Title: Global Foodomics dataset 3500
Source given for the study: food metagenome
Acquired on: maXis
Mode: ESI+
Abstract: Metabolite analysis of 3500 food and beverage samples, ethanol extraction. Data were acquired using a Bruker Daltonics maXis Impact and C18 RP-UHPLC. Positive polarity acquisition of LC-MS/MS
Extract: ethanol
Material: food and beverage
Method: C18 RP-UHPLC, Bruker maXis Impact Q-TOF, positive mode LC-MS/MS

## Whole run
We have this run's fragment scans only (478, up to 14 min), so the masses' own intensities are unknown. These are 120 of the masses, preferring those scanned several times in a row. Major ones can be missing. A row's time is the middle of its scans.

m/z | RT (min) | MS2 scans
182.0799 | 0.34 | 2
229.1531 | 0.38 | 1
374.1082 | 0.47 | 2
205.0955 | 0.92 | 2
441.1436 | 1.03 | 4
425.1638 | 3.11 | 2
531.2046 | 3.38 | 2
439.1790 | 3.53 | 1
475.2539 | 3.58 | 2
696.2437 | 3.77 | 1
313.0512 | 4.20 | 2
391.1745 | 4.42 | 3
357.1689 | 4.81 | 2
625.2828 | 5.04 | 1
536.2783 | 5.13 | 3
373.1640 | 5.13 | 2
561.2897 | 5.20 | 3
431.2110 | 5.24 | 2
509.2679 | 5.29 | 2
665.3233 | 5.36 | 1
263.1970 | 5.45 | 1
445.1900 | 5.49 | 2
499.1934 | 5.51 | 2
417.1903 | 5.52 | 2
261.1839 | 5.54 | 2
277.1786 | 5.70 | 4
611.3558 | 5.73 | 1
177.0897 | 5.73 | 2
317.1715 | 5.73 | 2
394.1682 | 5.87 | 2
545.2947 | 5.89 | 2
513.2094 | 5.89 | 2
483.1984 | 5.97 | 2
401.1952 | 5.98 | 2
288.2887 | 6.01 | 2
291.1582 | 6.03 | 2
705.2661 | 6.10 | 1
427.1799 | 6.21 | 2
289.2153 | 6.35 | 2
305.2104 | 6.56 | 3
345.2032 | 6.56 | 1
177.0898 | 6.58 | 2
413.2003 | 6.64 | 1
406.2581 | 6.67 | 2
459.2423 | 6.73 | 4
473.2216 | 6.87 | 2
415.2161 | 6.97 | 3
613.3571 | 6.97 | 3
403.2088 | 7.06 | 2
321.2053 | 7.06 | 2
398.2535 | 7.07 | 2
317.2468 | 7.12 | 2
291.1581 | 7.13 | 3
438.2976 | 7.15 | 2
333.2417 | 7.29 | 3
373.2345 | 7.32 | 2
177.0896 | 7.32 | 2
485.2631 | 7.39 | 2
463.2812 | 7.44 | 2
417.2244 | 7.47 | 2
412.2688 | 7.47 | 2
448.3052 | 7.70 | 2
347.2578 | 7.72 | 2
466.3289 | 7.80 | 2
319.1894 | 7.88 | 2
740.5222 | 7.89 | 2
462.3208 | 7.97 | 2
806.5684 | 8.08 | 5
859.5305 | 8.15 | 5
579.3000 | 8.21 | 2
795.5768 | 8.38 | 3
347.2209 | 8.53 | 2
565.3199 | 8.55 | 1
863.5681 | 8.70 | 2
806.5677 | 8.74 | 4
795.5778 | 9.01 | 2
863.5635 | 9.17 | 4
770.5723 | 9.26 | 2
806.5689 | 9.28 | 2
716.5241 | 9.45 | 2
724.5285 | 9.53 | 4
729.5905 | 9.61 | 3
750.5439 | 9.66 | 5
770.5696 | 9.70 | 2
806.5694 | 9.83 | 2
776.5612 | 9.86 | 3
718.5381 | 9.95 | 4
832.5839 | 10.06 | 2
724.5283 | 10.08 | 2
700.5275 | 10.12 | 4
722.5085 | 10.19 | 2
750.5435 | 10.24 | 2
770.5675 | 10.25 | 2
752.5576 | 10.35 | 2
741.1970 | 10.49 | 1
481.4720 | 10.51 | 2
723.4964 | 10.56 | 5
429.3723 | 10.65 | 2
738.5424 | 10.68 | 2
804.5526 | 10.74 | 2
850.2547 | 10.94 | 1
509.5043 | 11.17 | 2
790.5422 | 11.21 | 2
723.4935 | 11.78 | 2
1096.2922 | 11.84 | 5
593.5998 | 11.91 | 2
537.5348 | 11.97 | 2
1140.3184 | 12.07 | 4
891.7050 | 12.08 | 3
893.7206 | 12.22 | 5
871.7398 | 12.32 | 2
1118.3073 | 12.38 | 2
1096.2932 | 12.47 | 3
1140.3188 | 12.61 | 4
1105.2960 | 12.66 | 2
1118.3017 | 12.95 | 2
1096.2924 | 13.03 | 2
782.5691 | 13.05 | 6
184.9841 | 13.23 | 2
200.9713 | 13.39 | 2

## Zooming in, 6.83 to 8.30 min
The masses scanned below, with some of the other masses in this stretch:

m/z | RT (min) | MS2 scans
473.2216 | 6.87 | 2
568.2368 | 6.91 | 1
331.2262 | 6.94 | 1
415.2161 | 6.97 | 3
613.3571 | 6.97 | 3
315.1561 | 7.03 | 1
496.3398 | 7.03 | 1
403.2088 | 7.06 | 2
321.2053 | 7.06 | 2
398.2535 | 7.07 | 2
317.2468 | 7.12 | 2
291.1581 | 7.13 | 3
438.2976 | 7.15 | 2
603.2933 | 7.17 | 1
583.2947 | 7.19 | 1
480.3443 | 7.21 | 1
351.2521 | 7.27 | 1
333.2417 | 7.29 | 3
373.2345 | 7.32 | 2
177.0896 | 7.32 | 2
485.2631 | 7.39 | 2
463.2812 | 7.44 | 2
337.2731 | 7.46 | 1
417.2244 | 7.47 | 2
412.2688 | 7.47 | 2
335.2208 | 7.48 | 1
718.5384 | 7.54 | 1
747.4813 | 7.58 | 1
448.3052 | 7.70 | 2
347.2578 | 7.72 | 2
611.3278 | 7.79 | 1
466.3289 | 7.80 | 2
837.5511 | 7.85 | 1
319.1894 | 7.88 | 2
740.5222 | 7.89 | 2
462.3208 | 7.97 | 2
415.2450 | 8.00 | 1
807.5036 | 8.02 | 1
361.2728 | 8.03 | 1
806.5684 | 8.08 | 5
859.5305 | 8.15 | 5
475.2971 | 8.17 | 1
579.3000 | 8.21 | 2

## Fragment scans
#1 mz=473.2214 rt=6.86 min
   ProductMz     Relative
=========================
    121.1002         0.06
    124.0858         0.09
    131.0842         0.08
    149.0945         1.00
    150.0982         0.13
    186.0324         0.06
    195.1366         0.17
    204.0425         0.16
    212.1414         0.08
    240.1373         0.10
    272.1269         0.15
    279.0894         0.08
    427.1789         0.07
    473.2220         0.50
Formula candidates: C24H33N4O4S+, score 0.11. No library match.

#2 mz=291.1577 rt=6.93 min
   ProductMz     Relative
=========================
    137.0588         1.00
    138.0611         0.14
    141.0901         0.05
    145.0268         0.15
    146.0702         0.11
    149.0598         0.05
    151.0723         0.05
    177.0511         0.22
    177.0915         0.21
C17H23O4+; most likely C17H22O4 as [M+H]+. No structure assigned. Confidence 0.89.
Candidates for C17H22O4 [M+H]+, with the chance of each:
  [6]-Dehydrogingerdione, CCCCCC(=O)CC(=O)C=Cc1ccc(O)c(OC)c1 26%
  COc1cc(C=CC(=O)CC(=O)CC(C)(C)C)ccc1O 5%
  something else 69%
Assigned peaks:
  137.0588 C8H9O2+
  141.0901 C8H13O2+
  145.0268 C9H5O2+
  149.0598 C9H9O2+

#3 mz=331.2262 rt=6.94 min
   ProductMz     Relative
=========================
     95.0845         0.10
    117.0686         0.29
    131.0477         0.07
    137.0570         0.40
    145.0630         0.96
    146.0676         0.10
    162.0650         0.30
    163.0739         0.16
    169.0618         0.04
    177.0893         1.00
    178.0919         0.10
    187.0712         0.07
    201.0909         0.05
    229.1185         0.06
The ion is C21H31O3+. Confidence 0.99.
Assigned peaks:
  95.0845 C7H11+
  117.0686 C9H9+
  131.0477 C9H7O+
  137.0570 C8H9O2+
  145.0630 C10H9O+
  163.0739 C10H11O2+
  169.0618 C12H9O+
  177.0893 C11H13O2+
  201.0909 C13H13O2+
  229.1185 C15H17O2+

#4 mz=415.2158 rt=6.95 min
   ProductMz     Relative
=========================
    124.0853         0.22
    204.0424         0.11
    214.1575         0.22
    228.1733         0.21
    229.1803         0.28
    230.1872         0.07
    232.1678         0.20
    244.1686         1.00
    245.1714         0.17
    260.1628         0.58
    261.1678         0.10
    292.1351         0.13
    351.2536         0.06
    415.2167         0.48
Best ion formula, uncertain: C22H31N4O2S+. Confidence 0.64.
Assigned peaks:
  124.0853 C6H10N3+
  214.1575 C15H20N+
  228.1733 C16H22N+
  230.1872 C16H24N+
  232.1678 C15H22NO+
  260.1628 C16H22NO2+
  292.1351 C16H22NO2S+
  351.2536 C22H31N4+ loss of O2S
  415.2167 C22H31N4O2S+ precursor

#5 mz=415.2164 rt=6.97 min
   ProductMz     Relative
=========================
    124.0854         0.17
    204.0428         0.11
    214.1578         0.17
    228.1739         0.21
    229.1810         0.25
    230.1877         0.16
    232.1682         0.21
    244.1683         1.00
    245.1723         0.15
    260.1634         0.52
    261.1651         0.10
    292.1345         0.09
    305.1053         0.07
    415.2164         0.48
Best ion formula, uncertain: C22H31N4O2S+. Confidence 0.64.
Assigned peaks:
  124.0854 C6H10N3+
  214.1578 C15H20N+
  230.1877 C16H24N+
  232.1682 C15H22NO+
  244.1683 C16H22NO+
  292.1345 C16H22NO2S+
  415.2164 C22H31N4O2S+ precursor

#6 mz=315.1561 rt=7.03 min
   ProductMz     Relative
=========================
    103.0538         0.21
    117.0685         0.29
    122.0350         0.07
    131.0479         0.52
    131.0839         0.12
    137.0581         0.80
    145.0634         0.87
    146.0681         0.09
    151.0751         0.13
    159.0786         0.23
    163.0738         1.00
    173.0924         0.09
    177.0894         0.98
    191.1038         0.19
By mass alone: 103.0538 C8H7+. Formula candidates: C14H23N2O6+, score 0.13. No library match.

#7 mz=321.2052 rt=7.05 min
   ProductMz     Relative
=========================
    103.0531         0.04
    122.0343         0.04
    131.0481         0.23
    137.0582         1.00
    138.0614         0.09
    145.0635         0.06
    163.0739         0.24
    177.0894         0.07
The ion is C19H29O4+. Confidence 1.00.
Assigned peaks:
  103.0531 C8H7+
  131.0481 C9H7O+
  137.0582 C8H9O2+
  145.0635 C10H9O+
  163.0739 C10H11O2+
  177.0894 C11H13O2+

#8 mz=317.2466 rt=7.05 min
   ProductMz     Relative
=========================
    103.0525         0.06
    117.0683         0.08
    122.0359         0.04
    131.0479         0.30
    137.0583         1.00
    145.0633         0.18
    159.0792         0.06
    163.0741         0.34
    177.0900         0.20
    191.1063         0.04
The ion is C21H33O2+. Confidence 1.00.
Candidates, with the chance of each:
  CCCCCCCCCC=CC(O)CCc1ccc(O)c(OC)c1 as [M+H-H2O]+ (in silico) 6%
  1-(4-hydroxy-3-methoxyphenyl)tetradecane-3,5-diol, CCCCCCCCCC(O)CC(O)CCc1ccc(O)c(OC)c1 as [M+H-2H2O]+ 5%
  something else 89%
Assigned peaks:
  103.0525 C8H7+
  117.0683 C9H9+
  131.0479 C9H7O+
  137.0583 C8H9O2+
  145.0633 C10H9O+
  159.0792 C11H11O+
  163.0741 C10H11O2+
  177.0900 C11H13O2+
  191.1063 C12H15O2+

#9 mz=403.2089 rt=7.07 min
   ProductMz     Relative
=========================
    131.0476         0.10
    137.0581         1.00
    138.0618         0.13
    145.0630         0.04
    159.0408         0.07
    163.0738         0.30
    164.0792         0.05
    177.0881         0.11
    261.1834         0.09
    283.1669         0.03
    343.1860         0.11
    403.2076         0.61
[M+Na]+ of C21H32O6; probably Diacetoxy-6-gingerdiol, CCCCCC(CC(CCc1ccc(O)c(OC)c1)OC(C)=O)OC(C)=O or a near isomer. Confidence 0.77. Likely class: Fatty Acyls.
Assigned peaks:
  131.0476 C9H7O+
  137.0581 C8H9O2+
  159.0408 C8H8NaO2+
  163.0738 C10H11O2+
  261.1834 C17H25O2+
  343.1860 C19H28NaO4+ loss of C2H4O2
  403.2076 C21H32NaO6+ precursor

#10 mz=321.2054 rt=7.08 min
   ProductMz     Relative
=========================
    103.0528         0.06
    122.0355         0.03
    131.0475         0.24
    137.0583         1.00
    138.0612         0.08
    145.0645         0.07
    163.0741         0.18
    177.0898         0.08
The ion is C19H29O4+. Confidence 1.00.
Assigned peaks:
  103.0528 C8H7+
  131.0475 C9H7O+
  137.0583 C8H9O2+
  145.0645 C10H9O+
  163.0741 C10H11O2+
  177.0898 C11H13O2+

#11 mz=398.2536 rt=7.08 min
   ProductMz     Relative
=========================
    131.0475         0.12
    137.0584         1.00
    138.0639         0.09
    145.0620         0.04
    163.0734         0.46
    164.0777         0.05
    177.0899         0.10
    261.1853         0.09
Comes out with scan 9, and the two masses fit one molecule, C21H32O6, as [M+Na]+ there and [M+NH4]+ here. Tentatively Diacetoxy-6-gingerdiol, CCCCCC(CC(CCc1ccc(O)c(OC)c1)OC(C)=O)OC(C)=O or a related isomer (C21H32O6, [M+NH4]+). Confidence 0.65. Likely class: Fatty Acyls.
Assigned peaks:
  131.0475 C9H7O+
  137.0584 C8H9O2+
  163.0734 C10H11O2+
  177.0899 C11H13O2+
  261.1853 C17H25O2+

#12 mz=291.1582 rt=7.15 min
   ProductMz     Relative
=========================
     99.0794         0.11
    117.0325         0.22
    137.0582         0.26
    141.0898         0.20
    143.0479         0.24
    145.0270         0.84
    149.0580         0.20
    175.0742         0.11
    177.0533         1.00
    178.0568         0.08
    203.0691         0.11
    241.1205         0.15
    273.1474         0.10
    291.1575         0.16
[M+H]+ of C17H22O4, probably 1-Dehydro-[6]-gingerdione, CCCCCC(O)=CC(=O)C=Cc1ccc(O)c(OC)c1. Confidence 0.74.
Candidates for C17H22O4 [M+H]+, with the chance of each:
  1-Dehydro-[6]-gingerdione, CCCCCC(O)=CC(=O)C=Cc1ccc(O)c(OC)c1 74%
  something else 26%
Assigned peaks:
  99.0794 C6H11O+
  117.0325 C8H5O+
  137.0582 C8H9O2+
  141.0898 C8H13O2+
  143.0479 C10H7O+
  145.0270 C9H5O2+
  149.0580 C9H9O2+
  175.0742 C11H11O2+
  177.0533 C10H9O3+ feruloyl acylium
  203.0691 C12H11O3+ loss of C5H12O
  241.1205 C16H17O2+
  273.1474 C17H21O3+ loss of H2O
  291.1575 C17H23O4+ precursor

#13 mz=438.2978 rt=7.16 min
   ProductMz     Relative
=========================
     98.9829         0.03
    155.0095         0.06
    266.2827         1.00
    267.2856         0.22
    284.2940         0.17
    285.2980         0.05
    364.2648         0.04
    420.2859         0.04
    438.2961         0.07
C21H44NO6P, [M+H]+: LPE O-16:1 or an isomer (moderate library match). Belongs to ether lysophosphatidylethanolamine.
Assigned peaks:
  98.9829 H4O4P+
  155.0095 C3H8O5P+
  266.2827 C18H36N+
  284.2940 C18H38NO+
  438.2961 C21H45NO6P+ precursor

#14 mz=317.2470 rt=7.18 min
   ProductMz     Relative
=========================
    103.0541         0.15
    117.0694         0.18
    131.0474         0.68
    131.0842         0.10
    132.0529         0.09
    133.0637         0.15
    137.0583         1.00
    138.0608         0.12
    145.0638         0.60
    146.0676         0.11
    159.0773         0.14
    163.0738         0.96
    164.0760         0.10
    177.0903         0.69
The ion is C21H33O2+. Confidence 1.00.
Candidates, with the chance of each:
  CCCCCCCCCC=CC(O)CCc1ccc(O)c(OC)c1 as [M+H-H2O]+ (in silico) 6%
  1-(4-hydroxy-3-methoxyphenyl)tetradecane-3,5-diol, CCCCCCCCCC(O)CC(O)CCc1ccc(O)c(OC)c1 as [M+H-2H2O]+ 5%
  something else 89%
Assigned peaks:
  103.0541 C8H7+
  117.0694 C9H9+
  131.0474 C9H7O+
  131.0842 C10H11+
  133.0637 C9H9O+
  137.0583 C8H9O2+
  145.0638 C10H9O+
  163.0738 C10H11O2+
  177.0903 C11H13O2+

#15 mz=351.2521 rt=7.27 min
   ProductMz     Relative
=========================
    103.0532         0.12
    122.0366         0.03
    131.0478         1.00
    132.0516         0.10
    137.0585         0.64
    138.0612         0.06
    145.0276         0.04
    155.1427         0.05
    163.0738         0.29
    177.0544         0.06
C21H35O4+; most likely C21H34O4 as [M+H]+. No structure assigned. Confidence 0.99. Likely class: Phenols.
Candidates for C21H34O4 [M+H]+, with the chance of each:
  CCCCCCCCCC(=O)CC(O)CCc1ccc(O)c(OC)c1 (in silico) 16%
  something else 84%
Assigned peaks:
  103.0532 C8H7+
  131.0478 C9H7O+
  137.0585 C8H9O2+
  145.0276 C9H5O2+
  155.1427 C10H19O+
  163.0738 C10H11O2+
  177.0544 C10H9O3+

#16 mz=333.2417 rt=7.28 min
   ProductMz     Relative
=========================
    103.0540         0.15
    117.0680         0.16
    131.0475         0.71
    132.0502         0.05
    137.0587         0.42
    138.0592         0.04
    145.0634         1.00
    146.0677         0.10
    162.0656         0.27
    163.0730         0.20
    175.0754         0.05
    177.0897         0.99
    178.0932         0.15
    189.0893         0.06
[M+H-H2O]+ of C21H34O4; probably 10-Gingerol, CCCCCCCCCC(O)CC(=O)CCc1ccc(O)c(OC)c1 or a near isomer. Confidence 0.73. Likely class: Phenols.
Assigned peaks:
  103.0540 C8H7+
  117.0680 C9H9+
  131.0475 C9H7O+
  137.0587 C8H9O2+
  145.0634 C10H9O+
  163.0730 C10H11O2+
  175.0754 C11H11O2+
  177.0897 C11H13O2+
  189.0893 C12H13O2+

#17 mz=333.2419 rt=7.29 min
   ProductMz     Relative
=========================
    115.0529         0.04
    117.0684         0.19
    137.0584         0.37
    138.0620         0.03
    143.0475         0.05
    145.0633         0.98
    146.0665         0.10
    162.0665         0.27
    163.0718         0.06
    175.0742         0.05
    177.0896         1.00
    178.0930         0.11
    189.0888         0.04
[M+H-H2O]+ of 10-Gingerol (C21H34O4); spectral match. CCCCCCCCCC(O)CC(=O)CCc1ccc(O)c(OC)c1 Branching and double-bond position are not determined by this spectrum. Belongs to Phenols.
Assigned peaks:
  117.0684 C9H9+
  137.0584 C8H9O2+
  145.0633 C10H9O+
  177.0896 C11H13O2+

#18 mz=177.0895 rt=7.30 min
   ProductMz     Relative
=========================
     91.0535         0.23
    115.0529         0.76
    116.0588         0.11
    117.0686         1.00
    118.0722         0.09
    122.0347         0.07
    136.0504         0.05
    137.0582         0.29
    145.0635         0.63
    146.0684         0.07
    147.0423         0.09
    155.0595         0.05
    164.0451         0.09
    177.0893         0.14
The ion is C11H13O2+. Confidence 1.00.
Assigned peaks:
  91.0535 C7H7+ loss of C4H6O2
  115.0529 C9H7+ loss of C2H6O2
  117.0686 C9H9+ loss of C2H4O2
  137.0582 C8H9O2+ loss of C3H4
  145.0635 C10H9O+ loss of CH4O
  147.0423 C9H7O2+ loss of C2H6
  177.0893 C11H13O2+ precursor

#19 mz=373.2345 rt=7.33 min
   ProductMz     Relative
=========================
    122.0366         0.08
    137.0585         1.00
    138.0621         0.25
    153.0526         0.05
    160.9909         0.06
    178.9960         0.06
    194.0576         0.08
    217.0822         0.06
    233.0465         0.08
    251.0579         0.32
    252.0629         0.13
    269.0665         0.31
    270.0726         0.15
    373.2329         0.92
Elutes with scan 15, and the two masses fit one molecule, C21H34O4, as [M+H]+ there and [M+Na]+ here. [M+Na]+ of C21H34O4; probably 10-Gingerol, CCCCCCCCCC(O)CC(=O)CCc1ccc(O)c(OC)c1 or a near isomer.

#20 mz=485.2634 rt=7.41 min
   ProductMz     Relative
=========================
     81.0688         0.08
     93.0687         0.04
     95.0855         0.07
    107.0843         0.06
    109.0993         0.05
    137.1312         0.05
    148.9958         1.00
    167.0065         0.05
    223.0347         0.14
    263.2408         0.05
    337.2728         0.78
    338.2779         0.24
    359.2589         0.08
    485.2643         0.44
Tentatively CCCCCC=CCC=CCCCCCCCC(=O)OCC(O)COP(=O)(O)OCC or a related isomer (C23H43O7P, [M+Na]+). Confidence 0.52. Likely class: Glycerophospholipids.
Candidates for C23H43O7P [M+Na]+, with the chance of each:
  CCCCCC=CCC=CCCCCCCCC(=O)OCC(O)COP(=O)(O)OCC 36%
  CCCCCC=CCC=CCCCCCCCC(=O)OCC(O)COP(=O)(OC)OC (in silico) 9%
  something else 55%
Assigned peaks:
  81.0688 C6H9+
  93.0687 C7H9+
  95.0855 C7H11+
  107.0843 C8H11+
  137.1312 C10H17+
  148.9958 C2H7NaO4P+
  167.0065 C2H9NaO5P+
  337.2728 C21H37O3+
  485.2643 C23H43NaO7P+ precursor

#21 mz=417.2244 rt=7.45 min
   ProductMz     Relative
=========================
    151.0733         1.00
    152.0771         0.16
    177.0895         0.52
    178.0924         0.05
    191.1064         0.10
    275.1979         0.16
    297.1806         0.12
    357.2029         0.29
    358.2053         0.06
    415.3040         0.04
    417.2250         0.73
[M+Na]+ of C22H34O6; probably CCCCCC(CC(CCc1ccc(OC)c(OC)c1)OC(C)=O)OC(C)=O or a near isomer. Confidence 0.73. Likely class: Fatty Acyls.
Assigned peaks:
  177.0895 C11H13O2+
  191.1064 C12H15O2+
  417.2250 C22H34NaO6+ precursor

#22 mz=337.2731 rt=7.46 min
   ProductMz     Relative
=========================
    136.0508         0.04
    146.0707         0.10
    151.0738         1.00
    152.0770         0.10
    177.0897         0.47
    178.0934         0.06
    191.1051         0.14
C21H37O3+; most likely C21H36O3 as [M+H]+. No structure assigned. Confidence 0.90.
Assigned peaks:
  151.0738 C9H11O2+
  177.0897 C11H13O2+

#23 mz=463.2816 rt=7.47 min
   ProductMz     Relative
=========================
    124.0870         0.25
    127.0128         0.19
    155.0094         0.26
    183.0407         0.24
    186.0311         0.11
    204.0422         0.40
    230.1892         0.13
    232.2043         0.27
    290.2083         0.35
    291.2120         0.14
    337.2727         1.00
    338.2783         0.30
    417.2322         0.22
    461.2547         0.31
Elutes with scan 20, and the two masses fit one molecule, C23H43O7P, as [M+Na]+ there and [M+H]+ here. [M+H]+ of C23H43O7P; probably CCCCCC=CCC=CCCCCCCCC(=O)OCC(O)COP(=O)(O)OCC or a near isomer.

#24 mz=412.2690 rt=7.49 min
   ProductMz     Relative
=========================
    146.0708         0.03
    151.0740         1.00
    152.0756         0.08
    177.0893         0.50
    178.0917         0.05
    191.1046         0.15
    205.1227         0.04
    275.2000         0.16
Appears at about the same time as scan 21, and the two masses fit one molecule, C22H34O6, as [M+Na]+ there and [M+NH4]+ here. [M+NH4]+ of C22H34O6; probably CCCCCC(CC(CCc1ccc(OC)c(OC)c1)OC(C)=O)OC(C)=O or a near isomer. Confidence 0.76. Likely class: Fatty Acyls.
Assigned peaks:
  151.0740 C9H11O2+
  177.0893 C11H13O2+
  191.1046 C12H15O2+
  205.1227 C13H17O2+
  275.2000 C18H27O2+

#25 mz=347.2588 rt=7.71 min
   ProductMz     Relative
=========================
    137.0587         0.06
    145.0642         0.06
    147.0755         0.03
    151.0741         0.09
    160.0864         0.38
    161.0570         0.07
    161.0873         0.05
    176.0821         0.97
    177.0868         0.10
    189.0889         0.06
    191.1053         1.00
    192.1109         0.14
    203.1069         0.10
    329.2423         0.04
Tentatively Methyl-10-gingerol, CCCCCCCCCC(O)CC(=O)CCc1ccc(OC)c(OC)c1 or a related isomer (C22H36O4, [M+H-H2O]+). Confidence 0.51.
Candidates, with the chance of each:
  Methyl-10-gingerol, CCCCCCCCCC(O)CC(=O)CCc1ccc(OC)c(OC)c1 as [M+H-H2O]+ 40%
  1-(3,4-dimethoxyphenyl)tetradec-4-en-6-one, CCCCCCCCC(=O)C=CCCCc1ccc(OC)c(OC)c1 as [M+H]+ 3%
  something else 57%
Assigned peaks:
  137.0587 C8H9O2+
  145.0642 C10H9O+
  151.0741 C9H11O2+
  161.0570 C10H9O2+
  189.0889 C12H13O2+
  191.1053 C12H15O2+
  203.1069 C13H15O2+

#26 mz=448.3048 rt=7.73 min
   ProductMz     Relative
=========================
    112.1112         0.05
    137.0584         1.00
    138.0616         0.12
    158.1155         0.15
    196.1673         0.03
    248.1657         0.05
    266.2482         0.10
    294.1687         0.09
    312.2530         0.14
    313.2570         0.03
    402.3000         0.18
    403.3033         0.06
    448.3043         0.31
Best ion formula, uncertain: C26H42NO5+. Confidence 0.87.
Assigned peaks:
  112.1112 C7H14N+
  137.0584 C8H9O2+
  158.1155 C8H16NO2+
  266.2482 C17H32NO+
  294.1687 C16H24NO4+
  312.2530 C18H34NO3+
  402.3000 C25H40NO3+ loss of CH2O2
  448.3043 C26H42NO5+ precursor

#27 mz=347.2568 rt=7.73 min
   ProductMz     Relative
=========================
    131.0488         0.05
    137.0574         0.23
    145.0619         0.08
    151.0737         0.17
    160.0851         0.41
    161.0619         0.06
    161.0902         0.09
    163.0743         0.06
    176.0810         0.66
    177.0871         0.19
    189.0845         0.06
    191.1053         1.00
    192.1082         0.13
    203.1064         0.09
Tentatively Methyl-10-gingerol, CCCCCCCCCC(O)CC(=O)CCc1ccc(OC)c(OC)c1 or a related isomer (C22H36O4, [M+H-H2O]+). Confidence 0.51.
Candidates, with the chance of each:
  Methyl-10-gingerol, CCCCCCCCCC(O)CC(=O)CCc1ccc(OC)c(OC)c1 as [M+H-H2O]+ 40%
  1-(3,4-dimethoxyphenyl)tetradec-4-en-6-one, CCCCCCCCC(=O)C=CCCCc1ccc(OC)c(OC)c1 as [M+H]+ 3%
  something else 57%
Assigned peaks:
  131.0488 C9H7O+
  137.0574 C8H9O2+
  151.0737 C9H11O2+
  163.0743 C10H11O2+
  191.1053 C12H15O2+
  203.1064 C13H15O2+

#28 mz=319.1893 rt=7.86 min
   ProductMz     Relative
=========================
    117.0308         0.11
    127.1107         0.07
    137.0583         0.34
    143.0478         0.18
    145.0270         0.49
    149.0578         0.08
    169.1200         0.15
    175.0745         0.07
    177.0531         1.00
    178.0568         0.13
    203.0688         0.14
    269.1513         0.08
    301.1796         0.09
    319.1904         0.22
C19H27O4+; most likely C19H26O4 as [M+H]+. No structure assigned. Confidence 0.98.
Candidates for C19H26O4 [M+H]+, with the chance of each:
  CCCCCCCC(O)=CC(=O)C=Cc1ccc(O)c(OC)c1 44%
  something else 56%
Assigned peaks:
  127.1107 C8H15O+
  137.0583 C8H9O2+
  143.0478 C10H7O+
  145.0270 C9H5O2+
  149.0578 C9H9O2+
  169.1200 C10H17O2+
  175.0745 C11H11O2+
  177.0531 C10H9O3+
  203.0688 C12H11O3+
  269.1513 C18H21O2+
  301.1796 C19H25O3+ loss of H2O
  319.1904 C19H27O4+ precursor

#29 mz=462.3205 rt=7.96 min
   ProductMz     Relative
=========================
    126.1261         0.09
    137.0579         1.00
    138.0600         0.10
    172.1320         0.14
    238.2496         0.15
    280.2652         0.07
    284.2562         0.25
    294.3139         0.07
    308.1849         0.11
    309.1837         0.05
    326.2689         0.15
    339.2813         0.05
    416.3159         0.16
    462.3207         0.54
C27H44NO5+; most likely C27H43NO5 as [M+H]+. No structure assigned. Confidence 0.83.
Assigned peaks:
  126.1261 C8H16N+
  137.0579 C8H9O2+
  172.1320 C9H18NO2+
  238.2496 C16H32N+
  284.2562 C17H34NO2+
  294.3139 C20H40N+
  308.1849 C17H26NO4+
  326.2689 C19H36NO3+
  416.3159 C26H42NO3+ loss of CH2O2
  462.3207 C27H44NO5+ precursor

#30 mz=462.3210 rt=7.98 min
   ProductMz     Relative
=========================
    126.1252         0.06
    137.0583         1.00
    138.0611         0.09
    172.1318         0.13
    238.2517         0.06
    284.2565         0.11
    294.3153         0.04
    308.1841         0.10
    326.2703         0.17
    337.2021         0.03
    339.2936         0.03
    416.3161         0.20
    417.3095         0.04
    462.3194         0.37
C27H44NO5+; most likely C27H43NO5 as [M+H]+. No structure assigned. Confidence 0.83.
Assigned peaks:
  126.1252 C8H16N+
  137.0583 C8H9O2+
  172.1318 C9H18NO2+
  238.2517 C16H32N+
  284.2565 C17H34NO2+
  294.3153 C20H40N+
  308.1841 C17H26NO4+
  416.3161 C26H42NO3+ loss of CH2O2
  462.3194 C27H44NO5+ precursor

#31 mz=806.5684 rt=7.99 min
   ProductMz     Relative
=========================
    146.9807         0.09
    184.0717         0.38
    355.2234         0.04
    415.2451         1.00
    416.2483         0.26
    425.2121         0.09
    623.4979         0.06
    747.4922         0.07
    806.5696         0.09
Probably PC 38:6, C46H80NO8P, as [M+H]+. Confidence 0.81.
Assigned peaks:
  184.0717 C5H15NO4P+
  747.4922 C43H72O8P+ loss of C3H9N
  806.5696 C46H81NO8P+ precursor

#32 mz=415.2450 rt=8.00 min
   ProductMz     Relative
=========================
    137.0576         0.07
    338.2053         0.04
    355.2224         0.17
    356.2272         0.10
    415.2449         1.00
C23H36NaO5+; most likely C23H36O5 as [M+Na]+. No structure assigned. Confidence 0.98.
Candidates for C23H36O5 [M+Na]+, with the chance of each:
  CCCCCCCCCC(CC(=O)CCc1ccc(O)c(OC)c1)OC(C)=O 12%
  something else 88%
Assigned peaks:
  355.2224 C21H32NaO3+ loss of C2H4O2
  415.2449 C23H36NaO5+ precursor

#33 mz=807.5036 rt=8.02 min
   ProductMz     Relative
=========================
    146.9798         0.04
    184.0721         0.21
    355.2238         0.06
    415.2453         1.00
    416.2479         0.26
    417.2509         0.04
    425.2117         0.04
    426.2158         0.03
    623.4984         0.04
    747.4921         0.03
Elutes with scan 32, and the two masses fit one molecule, C23H36O5, as [M+Na]+ there and [2M+Na]+ here. So this ion is probably C46H72NaO10+.

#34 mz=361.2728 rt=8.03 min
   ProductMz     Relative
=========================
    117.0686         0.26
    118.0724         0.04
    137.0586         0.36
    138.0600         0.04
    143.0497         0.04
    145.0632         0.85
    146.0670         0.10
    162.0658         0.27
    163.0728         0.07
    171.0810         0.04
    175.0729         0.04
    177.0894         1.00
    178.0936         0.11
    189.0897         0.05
The ion is C23H37O3+. Confidence 0.99. Likely class: Phenols.
Assigned peaks:
  117.0686 C9H9+
  137.0586 C8H9O2+
  145.0632 C10H9O+
  163.0728 C10H11O2+
  177.0894 C11H13O2+
  189.0897 C12H13O2+

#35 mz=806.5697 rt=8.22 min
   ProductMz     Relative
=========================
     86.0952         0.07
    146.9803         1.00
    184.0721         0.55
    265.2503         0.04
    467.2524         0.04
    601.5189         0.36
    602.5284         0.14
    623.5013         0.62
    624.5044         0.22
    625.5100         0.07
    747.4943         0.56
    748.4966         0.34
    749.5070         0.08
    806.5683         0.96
The ion is C46H81NO8P+. Confidence 0.95. Likely class: Glycerophospholipids.
Assigned peaks:
  86.0952 C5H12N+
  184.0721 C5H15NO4P+
  265.2503 C18H33O+
  467.2524 C25H40O6P+
  601.5189 C39H69O4+
  747.4943 C43H72O8P+ loss of C3H9N
  749.5070 C43H74O8P+ loss of C3H7N
  806.5683 C46H81NO8P+ precursor

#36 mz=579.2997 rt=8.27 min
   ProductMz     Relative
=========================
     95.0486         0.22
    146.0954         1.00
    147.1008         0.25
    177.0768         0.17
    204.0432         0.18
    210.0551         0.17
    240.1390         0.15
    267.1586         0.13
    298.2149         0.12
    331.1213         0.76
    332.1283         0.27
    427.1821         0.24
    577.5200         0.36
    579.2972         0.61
By mass alone: 146.0954 C10H12N+. No formula scored well. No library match.

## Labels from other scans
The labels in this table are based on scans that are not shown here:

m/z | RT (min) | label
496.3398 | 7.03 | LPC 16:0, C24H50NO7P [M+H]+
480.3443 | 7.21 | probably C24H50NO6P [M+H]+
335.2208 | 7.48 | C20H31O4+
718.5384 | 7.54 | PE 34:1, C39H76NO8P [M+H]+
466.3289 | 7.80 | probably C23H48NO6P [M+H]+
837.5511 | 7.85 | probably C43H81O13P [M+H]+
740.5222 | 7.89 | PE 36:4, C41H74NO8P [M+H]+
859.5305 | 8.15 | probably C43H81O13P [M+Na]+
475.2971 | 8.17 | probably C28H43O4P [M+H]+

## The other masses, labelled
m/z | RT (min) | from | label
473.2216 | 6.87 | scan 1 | not assigned
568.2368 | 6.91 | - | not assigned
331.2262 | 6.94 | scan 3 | C21H31O3+
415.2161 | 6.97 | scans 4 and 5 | tentatively C22H31N4O2S+
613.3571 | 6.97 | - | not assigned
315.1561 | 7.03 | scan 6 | not assigned
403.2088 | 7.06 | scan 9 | likely Diacetoxy-6-gingerdiol or an isomer, C21H32O6 [M+Na]+
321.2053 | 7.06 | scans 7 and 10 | C19H29O4+
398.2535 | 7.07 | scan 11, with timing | probably [M+NH4]+ of the molecule that gives 403.2088 (likely Diacetoxy-6-gingerdiol or an isomer)
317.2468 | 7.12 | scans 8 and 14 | C21H33O2+
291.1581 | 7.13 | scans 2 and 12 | likely 1-Dehydro-[6]-gingerdione, C17H22O4 [M+H]+
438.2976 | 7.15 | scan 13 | tentatively LPE O-16:1 or an isomer, C21H44NO6P [M+H]+
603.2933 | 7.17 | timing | probably [2M+Na]+ of the molecule that gives 291.1581 (likely 1-Dehydro-[6]-gingerdione)
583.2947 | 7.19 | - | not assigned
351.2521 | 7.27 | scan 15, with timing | probably [M+H]+ of the molecule that gives 373.2345 (likely 10-Gingerol or an isomer)
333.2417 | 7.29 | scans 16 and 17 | likely 10-Gingerol or an isomer, C21H34O4 [M+H-H2O]+
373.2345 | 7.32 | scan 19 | likely 10-Gingerol or an isomer, C21H34O4 [M+Na]+
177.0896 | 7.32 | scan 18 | C11H13O2+
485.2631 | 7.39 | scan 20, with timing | probably [M+Na]+ of the molecule that gives 463.2812 (likely CCCCCC=CCC=CCCCCCCCC(=O)OCC(O)COP(=O)(O)OCC or an isomer)
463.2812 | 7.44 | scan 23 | likely CCCCCC=CCC=CCCCCCCCC(=O)OCC(O)COP(=O)(O)OCC or an isomer, C23H43O7P [M+H]+
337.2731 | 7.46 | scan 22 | probably C21H36O3 [M+H]+
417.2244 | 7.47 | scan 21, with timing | probably [M+Na]+ of the molecule that gives 412.2688 (likely CCCCCC(CC(CCc1ccc(OC)c(OC)c1)OC(C)=O)OC(C)=O or an isomer)
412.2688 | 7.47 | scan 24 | likely CCCCCC(CC(CCc1ccc(OC)c(OC)c1)OC(C)=O)OC(C)=O or an isomer, C22H34O6 [M+NH4]+
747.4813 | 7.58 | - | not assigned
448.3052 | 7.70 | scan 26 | tentatively C26H42NO5+
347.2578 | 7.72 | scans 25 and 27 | tentatively Methyl-10-gingerol or an isomer, C22H36O4 [M+H-H2O]+
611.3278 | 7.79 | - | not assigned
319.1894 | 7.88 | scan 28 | probably C19H26O4 [M+H]+
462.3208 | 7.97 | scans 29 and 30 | probably C27H43NO5 [M+H]+
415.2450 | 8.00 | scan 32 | probably C23H36O5 [M+Na]+
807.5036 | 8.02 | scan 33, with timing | probably [2M+Na]+ of the molecule that gives 415.2450 (C23H36O5)
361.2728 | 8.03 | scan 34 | C23H37O3+
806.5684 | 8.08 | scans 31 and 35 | likely PC 38:6, C46H80NO8P [M+H]+
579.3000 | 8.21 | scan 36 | not assigned

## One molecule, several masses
- At 7.06 min, 2 masses probably come from one molecule, likely Diacetoxy-6-gingerdiol or an isomer (C21H32O6): 403.2088 [M+Na]+ and 398.2535 [M+NH4]+.
- At 7.13 min, 2 masses probably come from one molecule, likely 1-Dehydro-[6]-gingerdione (C17H22O4): 291.1581 [M+H]+ and 603.2933 [2M+Na]+.
- At 7.32 min, 2 masses probably come from one molecule, likely 10-Gingerol or an isomer (C21H34O4): 373.2345 [M+Na]+ and 351.2521 [M+H]+.
- At 7.44 min, 2 masses probably come from one molecule, likely CCCCCC=CCC=CCCCCCCCC(=O)OCC(O)COP(=O)(O)OCC or an isomer (C23H43O7P): 463.2812 [M+H]+ and 485.2631 [M+Na]+.
- At 7.47 min, 2 masses probably come from one molecule, likely CCCCCC(CC(CCc1ccc(OC)c(OC)c1)OC(C)=O)OC(C)=O or an isomer (C22H34O6): 412.2688 [M+NH4]+ and 417.2244 [M+Na]+.
- At 8.00 min, 2 masses probably come from one molecule, C23H36O5: 415.2450 [M+Na]+ and 807.5036 [2M+Na]+.